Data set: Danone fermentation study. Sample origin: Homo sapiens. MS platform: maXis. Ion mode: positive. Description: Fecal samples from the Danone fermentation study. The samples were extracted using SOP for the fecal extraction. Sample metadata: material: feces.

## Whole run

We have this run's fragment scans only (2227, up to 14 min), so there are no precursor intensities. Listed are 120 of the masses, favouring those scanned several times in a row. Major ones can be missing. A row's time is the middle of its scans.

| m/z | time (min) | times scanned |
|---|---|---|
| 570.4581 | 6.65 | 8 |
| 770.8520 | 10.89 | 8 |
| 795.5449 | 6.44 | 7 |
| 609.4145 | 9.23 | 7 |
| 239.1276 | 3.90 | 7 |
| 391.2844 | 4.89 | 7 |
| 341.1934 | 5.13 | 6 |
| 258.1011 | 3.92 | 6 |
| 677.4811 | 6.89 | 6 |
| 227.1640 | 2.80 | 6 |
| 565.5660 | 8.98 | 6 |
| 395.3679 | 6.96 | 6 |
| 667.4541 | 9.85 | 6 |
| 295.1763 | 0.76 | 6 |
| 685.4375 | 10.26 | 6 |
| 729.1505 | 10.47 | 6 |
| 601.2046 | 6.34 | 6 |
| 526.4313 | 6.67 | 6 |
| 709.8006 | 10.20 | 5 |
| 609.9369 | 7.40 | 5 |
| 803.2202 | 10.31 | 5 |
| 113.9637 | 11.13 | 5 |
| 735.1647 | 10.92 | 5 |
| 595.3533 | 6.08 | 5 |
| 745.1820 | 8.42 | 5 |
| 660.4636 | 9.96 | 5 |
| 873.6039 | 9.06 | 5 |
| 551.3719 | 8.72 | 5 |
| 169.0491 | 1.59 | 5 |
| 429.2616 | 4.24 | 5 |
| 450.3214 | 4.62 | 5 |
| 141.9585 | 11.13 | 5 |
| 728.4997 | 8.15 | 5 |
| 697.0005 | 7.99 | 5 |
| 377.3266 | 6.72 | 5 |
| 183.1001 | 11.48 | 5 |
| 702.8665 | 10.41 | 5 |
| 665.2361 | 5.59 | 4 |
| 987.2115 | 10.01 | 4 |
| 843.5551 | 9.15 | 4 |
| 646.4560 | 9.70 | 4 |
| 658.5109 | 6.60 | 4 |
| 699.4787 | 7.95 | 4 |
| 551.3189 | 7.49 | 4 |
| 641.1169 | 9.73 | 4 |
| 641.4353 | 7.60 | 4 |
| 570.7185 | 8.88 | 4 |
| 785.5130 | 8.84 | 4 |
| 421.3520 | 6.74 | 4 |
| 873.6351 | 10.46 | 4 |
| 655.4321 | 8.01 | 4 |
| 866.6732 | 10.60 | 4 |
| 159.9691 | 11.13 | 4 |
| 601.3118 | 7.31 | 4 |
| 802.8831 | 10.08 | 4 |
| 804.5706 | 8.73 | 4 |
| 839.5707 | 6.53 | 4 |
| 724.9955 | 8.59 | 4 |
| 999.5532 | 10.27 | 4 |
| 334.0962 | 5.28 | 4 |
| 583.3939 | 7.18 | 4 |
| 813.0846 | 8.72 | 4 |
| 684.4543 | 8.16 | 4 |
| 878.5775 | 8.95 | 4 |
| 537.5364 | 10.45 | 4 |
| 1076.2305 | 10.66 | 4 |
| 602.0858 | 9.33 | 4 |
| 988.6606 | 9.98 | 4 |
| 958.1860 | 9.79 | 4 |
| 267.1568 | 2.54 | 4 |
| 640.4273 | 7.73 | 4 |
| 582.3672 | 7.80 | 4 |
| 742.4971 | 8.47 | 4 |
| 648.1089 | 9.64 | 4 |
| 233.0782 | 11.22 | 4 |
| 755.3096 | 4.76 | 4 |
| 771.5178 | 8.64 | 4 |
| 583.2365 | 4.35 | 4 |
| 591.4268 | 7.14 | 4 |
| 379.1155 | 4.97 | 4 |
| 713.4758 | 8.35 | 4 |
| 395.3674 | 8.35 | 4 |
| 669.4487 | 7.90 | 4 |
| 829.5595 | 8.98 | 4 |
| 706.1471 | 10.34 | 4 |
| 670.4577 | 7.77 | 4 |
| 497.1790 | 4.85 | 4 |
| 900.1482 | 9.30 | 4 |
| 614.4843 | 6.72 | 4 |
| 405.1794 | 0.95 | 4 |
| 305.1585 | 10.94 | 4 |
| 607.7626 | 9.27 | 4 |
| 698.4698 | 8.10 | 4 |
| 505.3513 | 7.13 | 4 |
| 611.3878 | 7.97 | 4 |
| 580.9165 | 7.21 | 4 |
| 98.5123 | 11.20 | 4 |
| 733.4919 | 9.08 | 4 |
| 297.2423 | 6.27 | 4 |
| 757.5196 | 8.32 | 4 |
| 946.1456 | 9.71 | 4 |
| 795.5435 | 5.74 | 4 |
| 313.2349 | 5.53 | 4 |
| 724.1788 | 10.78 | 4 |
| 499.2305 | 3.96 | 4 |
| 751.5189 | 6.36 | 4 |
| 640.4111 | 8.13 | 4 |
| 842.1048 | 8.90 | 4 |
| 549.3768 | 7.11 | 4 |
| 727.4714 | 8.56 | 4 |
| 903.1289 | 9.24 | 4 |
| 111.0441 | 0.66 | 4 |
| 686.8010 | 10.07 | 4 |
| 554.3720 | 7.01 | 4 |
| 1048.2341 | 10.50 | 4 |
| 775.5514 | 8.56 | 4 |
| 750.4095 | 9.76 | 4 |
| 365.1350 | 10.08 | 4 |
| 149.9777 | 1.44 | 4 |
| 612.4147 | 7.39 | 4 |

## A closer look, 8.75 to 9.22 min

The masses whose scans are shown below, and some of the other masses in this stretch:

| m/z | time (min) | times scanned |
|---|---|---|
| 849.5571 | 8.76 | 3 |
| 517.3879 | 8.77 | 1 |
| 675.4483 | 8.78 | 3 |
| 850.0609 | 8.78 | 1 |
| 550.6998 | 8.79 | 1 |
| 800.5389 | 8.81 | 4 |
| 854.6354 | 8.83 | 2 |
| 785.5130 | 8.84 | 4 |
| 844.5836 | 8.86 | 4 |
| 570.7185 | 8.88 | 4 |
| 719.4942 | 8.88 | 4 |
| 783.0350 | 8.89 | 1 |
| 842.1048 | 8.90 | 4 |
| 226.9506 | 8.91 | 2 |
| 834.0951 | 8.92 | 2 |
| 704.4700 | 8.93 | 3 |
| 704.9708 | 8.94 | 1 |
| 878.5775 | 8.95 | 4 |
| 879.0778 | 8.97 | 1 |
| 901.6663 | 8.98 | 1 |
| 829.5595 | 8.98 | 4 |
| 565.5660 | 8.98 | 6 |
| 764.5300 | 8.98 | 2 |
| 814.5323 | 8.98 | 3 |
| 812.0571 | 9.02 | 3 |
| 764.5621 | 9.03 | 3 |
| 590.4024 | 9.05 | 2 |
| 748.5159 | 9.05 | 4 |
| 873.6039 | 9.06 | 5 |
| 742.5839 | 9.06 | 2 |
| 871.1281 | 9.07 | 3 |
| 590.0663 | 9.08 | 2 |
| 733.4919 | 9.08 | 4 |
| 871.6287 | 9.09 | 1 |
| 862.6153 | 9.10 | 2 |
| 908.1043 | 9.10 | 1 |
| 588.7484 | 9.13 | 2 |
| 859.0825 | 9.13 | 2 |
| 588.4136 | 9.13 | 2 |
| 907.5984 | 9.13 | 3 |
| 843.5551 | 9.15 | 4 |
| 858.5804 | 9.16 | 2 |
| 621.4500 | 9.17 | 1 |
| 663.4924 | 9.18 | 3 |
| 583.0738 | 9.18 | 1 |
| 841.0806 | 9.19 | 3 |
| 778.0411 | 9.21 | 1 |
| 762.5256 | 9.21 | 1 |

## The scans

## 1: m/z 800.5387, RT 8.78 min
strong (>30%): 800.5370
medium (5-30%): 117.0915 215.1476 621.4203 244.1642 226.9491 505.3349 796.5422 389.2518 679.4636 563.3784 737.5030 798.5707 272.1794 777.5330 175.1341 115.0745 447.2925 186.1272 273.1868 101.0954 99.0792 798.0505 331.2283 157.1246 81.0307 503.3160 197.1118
Ion formula probably C43H79NO10P+. This scan alone may not settle the call.

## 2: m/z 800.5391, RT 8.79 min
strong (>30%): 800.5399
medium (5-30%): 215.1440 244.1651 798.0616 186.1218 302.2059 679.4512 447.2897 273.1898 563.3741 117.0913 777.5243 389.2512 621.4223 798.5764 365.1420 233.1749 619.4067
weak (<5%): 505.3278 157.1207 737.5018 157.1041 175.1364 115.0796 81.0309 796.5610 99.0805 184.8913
Ion formula probably C43H79NO10P+. This scan alone may not settle the call.

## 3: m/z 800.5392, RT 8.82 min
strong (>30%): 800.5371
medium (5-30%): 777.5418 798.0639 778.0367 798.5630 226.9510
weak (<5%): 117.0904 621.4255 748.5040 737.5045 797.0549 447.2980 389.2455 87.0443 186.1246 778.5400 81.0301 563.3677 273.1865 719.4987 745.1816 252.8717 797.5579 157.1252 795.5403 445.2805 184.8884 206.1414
Ion formula probably C43H79NO10P+. This scan alone may not settle the call.

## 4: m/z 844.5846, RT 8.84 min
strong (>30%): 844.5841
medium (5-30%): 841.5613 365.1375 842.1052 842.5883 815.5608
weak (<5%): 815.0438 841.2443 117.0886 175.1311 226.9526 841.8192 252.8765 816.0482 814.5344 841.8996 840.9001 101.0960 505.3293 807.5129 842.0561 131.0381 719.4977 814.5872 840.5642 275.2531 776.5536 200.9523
Ion formula probably C49H83NO8P+.

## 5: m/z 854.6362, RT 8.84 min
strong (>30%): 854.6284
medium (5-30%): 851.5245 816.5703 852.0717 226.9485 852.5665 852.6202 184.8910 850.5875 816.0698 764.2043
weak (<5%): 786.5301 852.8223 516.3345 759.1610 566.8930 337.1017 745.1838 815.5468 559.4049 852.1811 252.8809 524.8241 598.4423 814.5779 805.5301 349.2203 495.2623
Ion formula probably C46H89NNaO11+. This ion alone may not settle the call.

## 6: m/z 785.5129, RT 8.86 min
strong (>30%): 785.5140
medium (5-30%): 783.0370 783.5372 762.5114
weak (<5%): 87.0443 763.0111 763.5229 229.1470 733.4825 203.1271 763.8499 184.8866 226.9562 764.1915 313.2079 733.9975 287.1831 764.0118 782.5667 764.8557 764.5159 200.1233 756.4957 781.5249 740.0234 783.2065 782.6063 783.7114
By mass alone: 87.0443 C4H7O2+. Formula: undetermined. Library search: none.

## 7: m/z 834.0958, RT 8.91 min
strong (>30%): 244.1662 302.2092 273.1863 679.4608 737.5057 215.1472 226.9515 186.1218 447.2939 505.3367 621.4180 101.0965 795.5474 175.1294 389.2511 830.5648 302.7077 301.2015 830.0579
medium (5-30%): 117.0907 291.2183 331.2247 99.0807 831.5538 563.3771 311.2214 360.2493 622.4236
By mass alone: 101.0965 C6H13O+, 99.0807 C6H11O+. Formula: undetermined. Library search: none.

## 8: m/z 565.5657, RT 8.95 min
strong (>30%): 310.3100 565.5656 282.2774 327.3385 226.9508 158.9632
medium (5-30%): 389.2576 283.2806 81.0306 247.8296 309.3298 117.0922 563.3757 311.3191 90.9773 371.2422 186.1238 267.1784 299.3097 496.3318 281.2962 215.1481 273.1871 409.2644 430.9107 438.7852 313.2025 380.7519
Ion formula probably C36H73N2O2+.

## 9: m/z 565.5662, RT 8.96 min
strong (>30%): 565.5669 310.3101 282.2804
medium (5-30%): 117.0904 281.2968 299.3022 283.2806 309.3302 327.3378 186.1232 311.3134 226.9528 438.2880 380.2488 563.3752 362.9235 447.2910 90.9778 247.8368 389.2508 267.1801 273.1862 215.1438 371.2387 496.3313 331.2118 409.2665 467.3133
Ion formula probably C36H73N2O2+.

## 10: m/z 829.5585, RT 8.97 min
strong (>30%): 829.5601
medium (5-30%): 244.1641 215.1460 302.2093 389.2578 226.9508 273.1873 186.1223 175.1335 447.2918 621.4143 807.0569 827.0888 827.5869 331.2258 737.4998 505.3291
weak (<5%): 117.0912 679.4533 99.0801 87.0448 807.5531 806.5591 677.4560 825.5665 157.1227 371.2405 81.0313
By mass alone: 157.1227 C9H17O2+, 117.0912 C6H13O2+, 87.0448 C4H7O2+. Formula: undetermined. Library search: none.

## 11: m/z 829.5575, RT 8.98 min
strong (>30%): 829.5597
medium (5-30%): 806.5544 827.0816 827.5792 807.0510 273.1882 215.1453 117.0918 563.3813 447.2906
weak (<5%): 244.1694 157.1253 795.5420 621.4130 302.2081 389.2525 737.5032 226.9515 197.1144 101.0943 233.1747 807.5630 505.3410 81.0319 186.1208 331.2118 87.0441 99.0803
By mass alone: 117.0918 C6H13O2+, 87.0441 C4H7O2+. Formula: undetermined. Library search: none.

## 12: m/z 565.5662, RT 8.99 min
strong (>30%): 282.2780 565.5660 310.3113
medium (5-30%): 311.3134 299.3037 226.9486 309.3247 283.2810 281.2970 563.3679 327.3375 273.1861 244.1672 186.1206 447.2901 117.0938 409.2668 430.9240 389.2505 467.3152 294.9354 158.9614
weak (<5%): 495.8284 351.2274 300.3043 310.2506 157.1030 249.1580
Likely N-[2-(hexadecanoylamino)ethyl]octadecanamide, CCCCCCCCCCCCCCCCCC(=O)NCCNC(=O)CCCCCCCCCCCCCCC or a close isomer (C36H72N2O2, [M+H]+). Likely class: Fatty Acyls. This scan alone may not settle the call.
Annotated peaks: 565.5660 = C36H73N2O2+ (precursor); 327.3375 = C20H43N2O+; 310.3113 = C20H40NO+; 309.3247 = C20H41N2+; 299.3037 = C18H39N2O+; 282.2780 = C18H36NO+

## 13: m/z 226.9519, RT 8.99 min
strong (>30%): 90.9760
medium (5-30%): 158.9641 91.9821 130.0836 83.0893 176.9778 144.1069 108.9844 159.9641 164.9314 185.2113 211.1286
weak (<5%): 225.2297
Reads as salt cluster ion.

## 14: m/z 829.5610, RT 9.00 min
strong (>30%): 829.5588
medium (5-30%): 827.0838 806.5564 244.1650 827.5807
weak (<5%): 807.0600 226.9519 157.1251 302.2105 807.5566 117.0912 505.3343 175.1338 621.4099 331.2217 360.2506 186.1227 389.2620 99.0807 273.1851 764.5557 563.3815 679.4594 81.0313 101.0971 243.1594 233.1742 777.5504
By mass alone: 117.0912 C6H13O2+, 99.0807 C6H11O+. Formula: undetermined. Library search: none.

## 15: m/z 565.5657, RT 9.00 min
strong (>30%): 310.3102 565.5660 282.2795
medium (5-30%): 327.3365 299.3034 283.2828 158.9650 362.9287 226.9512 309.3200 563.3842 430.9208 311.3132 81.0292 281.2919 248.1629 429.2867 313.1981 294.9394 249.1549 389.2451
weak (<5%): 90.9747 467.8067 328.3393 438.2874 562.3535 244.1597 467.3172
Likely N-[2-(hexadecanoylamino)ethyl]octadecanamide, CCCCCCCCCCCCCCCCCC(=O)NCCNC(=O)CCCCCCCCCCCCCCC or a close isomer (C36H72N2O2, [M+H]+). Likely class: Fatty Acyls. This scan alone may not settle the call.
Annotated peaks: 565.5660 = C36H73N2O2+ (precursor); 327.3365 = C20H43N2O+; 310.3102 = C20H40NO+; 282.2795 = C18H36NO+

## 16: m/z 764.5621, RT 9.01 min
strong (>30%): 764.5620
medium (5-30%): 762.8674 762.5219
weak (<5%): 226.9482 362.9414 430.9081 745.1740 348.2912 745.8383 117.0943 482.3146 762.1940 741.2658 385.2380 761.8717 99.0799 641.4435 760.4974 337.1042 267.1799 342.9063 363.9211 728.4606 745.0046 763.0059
Ion formula probably C42H79NNaO9+. This ion alone may not settle the call.

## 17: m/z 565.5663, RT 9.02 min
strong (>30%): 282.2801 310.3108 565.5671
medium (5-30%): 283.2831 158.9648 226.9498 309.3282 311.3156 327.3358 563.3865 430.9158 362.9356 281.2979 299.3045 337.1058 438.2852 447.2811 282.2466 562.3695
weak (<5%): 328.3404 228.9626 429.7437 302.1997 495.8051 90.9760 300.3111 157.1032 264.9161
Likely N-[2-(hexadecanoylamino)ethyl]octadecanamide, CCCCCCCCCCCCCCCCCC(=O)NCCNC(=O)CCCCCCCCCCCCCCC or a close isomer (C36H72N2O2, [M+H]+). Likely class: Fatty Acyls. This scan alone may not settle the call.
Annotated peaks: 565.5671 = C36H73N2O2+ (precursor); 327.3358 = C20H43N2O+; 310.3108 = C20H40NO+; 299.3045 = C18H39N2O+; 282.2801 = C18H36NO+

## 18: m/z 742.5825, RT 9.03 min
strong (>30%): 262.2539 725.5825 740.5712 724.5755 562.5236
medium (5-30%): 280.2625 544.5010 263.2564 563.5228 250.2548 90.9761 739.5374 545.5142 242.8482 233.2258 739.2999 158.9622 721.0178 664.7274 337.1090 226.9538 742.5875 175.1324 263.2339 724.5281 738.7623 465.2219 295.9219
C42H80NO9+; most likely C42H79NO9 as [M+H]+. No structure assigned. This scan alone may not settle the call.
Annotated peaks: 742.5875 = C42H80NO9+ (precursor); 725.5825 = C42H79NO8+•; 724.5755 = C42H78NO8+ loss of H2O; 545.5142 = C33H69O5+; 544.5010 = C40H64+•; 280.2625 = C18H34NO+; 262.2539 = C18H32N+; 233.2258 = C17H29+; 175.1324 = C9H19O3+

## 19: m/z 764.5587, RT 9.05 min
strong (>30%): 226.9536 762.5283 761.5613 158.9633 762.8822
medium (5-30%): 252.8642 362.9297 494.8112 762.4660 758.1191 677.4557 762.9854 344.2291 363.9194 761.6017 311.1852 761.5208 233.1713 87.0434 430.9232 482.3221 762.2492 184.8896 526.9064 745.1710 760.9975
Ion formula probably C44H79NO7P+.

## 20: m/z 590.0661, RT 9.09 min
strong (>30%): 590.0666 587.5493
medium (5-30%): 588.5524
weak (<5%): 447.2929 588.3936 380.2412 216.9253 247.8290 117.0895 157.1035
Reads as inorganic or metal-containing ion. This scan alone may not settle the call.

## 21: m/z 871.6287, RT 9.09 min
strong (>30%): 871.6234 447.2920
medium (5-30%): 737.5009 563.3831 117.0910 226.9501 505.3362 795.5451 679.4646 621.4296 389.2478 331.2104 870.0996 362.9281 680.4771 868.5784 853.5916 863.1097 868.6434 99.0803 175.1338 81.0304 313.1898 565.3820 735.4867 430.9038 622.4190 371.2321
By mass alone: 117.0910 C6H13O2+. Formula: undetermined. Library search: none.

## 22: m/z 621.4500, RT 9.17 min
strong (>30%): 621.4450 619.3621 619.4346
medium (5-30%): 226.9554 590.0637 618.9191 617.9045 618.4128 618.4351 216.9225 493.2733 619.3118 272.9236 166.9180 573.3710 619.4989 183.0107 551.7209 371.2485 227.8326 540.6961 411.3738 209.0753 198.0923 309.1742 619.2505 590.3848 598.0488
Ion formula probably C38H62NaO5+. This ion alone may not settle the call.

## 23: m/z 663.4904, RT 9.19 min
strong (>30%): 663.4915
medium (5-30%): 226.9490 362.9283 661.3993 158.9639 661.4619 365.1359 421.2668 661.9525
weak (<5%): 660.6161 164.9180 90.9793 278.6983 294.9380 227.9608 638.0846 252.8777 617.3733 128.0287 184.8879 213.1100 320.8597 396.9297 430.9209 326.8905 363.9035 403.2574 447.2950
Ion formula probably C36H68N2NaO7+. This scan alone may not settle the call.

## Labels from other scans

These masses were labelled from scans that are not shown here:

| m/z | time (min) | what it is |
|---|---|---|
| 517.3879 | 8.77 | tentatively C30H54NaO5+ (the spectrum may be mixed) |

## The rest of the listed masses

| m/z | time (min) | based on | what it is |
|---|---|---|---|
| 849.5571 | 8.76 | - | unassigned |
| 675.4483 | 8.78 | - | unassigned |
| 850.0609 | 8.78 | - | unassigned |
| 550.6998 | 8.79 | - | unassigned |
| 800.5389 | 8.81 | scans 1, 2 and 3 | tentatively C43H79NO10P+ |
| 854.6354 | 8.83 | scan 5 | tentatively C46H89NNaO11+ |
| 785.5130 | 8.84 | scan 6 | unassigned |
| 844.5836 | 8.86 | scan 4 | tentatively C49H83NO8P+ |
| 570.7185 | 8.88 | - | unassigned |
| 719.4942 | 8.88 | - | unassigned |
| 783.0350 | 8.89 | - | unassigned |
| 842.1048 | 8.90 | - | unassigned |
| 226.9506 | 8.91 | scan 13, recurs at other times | probably a salt cluster ion (perhaps background, or a peak's tail) |
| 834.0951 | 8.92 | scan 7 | unassigned |
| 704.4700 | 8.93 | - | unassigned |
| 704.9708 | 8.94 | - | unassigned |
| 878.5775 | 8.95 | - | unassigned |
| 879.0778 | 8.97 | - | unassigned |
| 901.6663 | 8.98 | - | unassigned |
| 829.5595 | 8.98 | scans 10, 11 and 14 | unassigned |
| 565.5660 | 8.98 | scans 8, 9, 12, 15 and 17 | likely N-[2-(hexadecanoylamino)ethyl]octadecanamide or an isomer, C36H72N2O2 [M+H]+, usually a lab contaminant |
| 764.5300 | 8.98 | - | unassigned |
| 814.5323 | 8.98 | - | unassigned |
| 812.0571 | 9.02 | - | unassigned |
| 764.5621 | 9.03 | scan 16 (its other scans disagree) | tentatively C42H79NNaO9+ |
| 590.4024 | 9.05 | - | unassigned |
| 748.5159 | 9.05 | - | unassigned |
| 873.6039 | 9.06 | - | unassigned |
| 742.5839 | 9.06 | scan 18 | probably C42H79NO9 [M+H]+ |
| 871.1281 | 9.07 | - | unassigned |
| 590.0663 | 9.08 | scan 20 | probably an inorganic or metal-containing ion |
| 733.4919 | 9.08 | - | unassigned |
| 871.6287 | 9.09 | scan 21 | unassigned |
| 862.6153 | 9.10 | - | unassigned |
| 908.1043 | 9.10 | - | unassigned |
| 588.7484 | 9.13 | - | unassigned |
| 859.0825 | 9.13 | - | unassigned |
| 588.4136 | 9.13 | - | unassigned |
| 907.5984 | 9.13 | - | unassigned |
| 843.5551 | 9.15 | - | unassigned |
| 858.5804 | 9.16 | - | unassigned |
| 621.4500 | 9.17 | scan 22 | tentatively C38H62NaO5+ |
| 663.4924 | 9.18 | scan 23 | tentatively C36H68N2NaO7+ |
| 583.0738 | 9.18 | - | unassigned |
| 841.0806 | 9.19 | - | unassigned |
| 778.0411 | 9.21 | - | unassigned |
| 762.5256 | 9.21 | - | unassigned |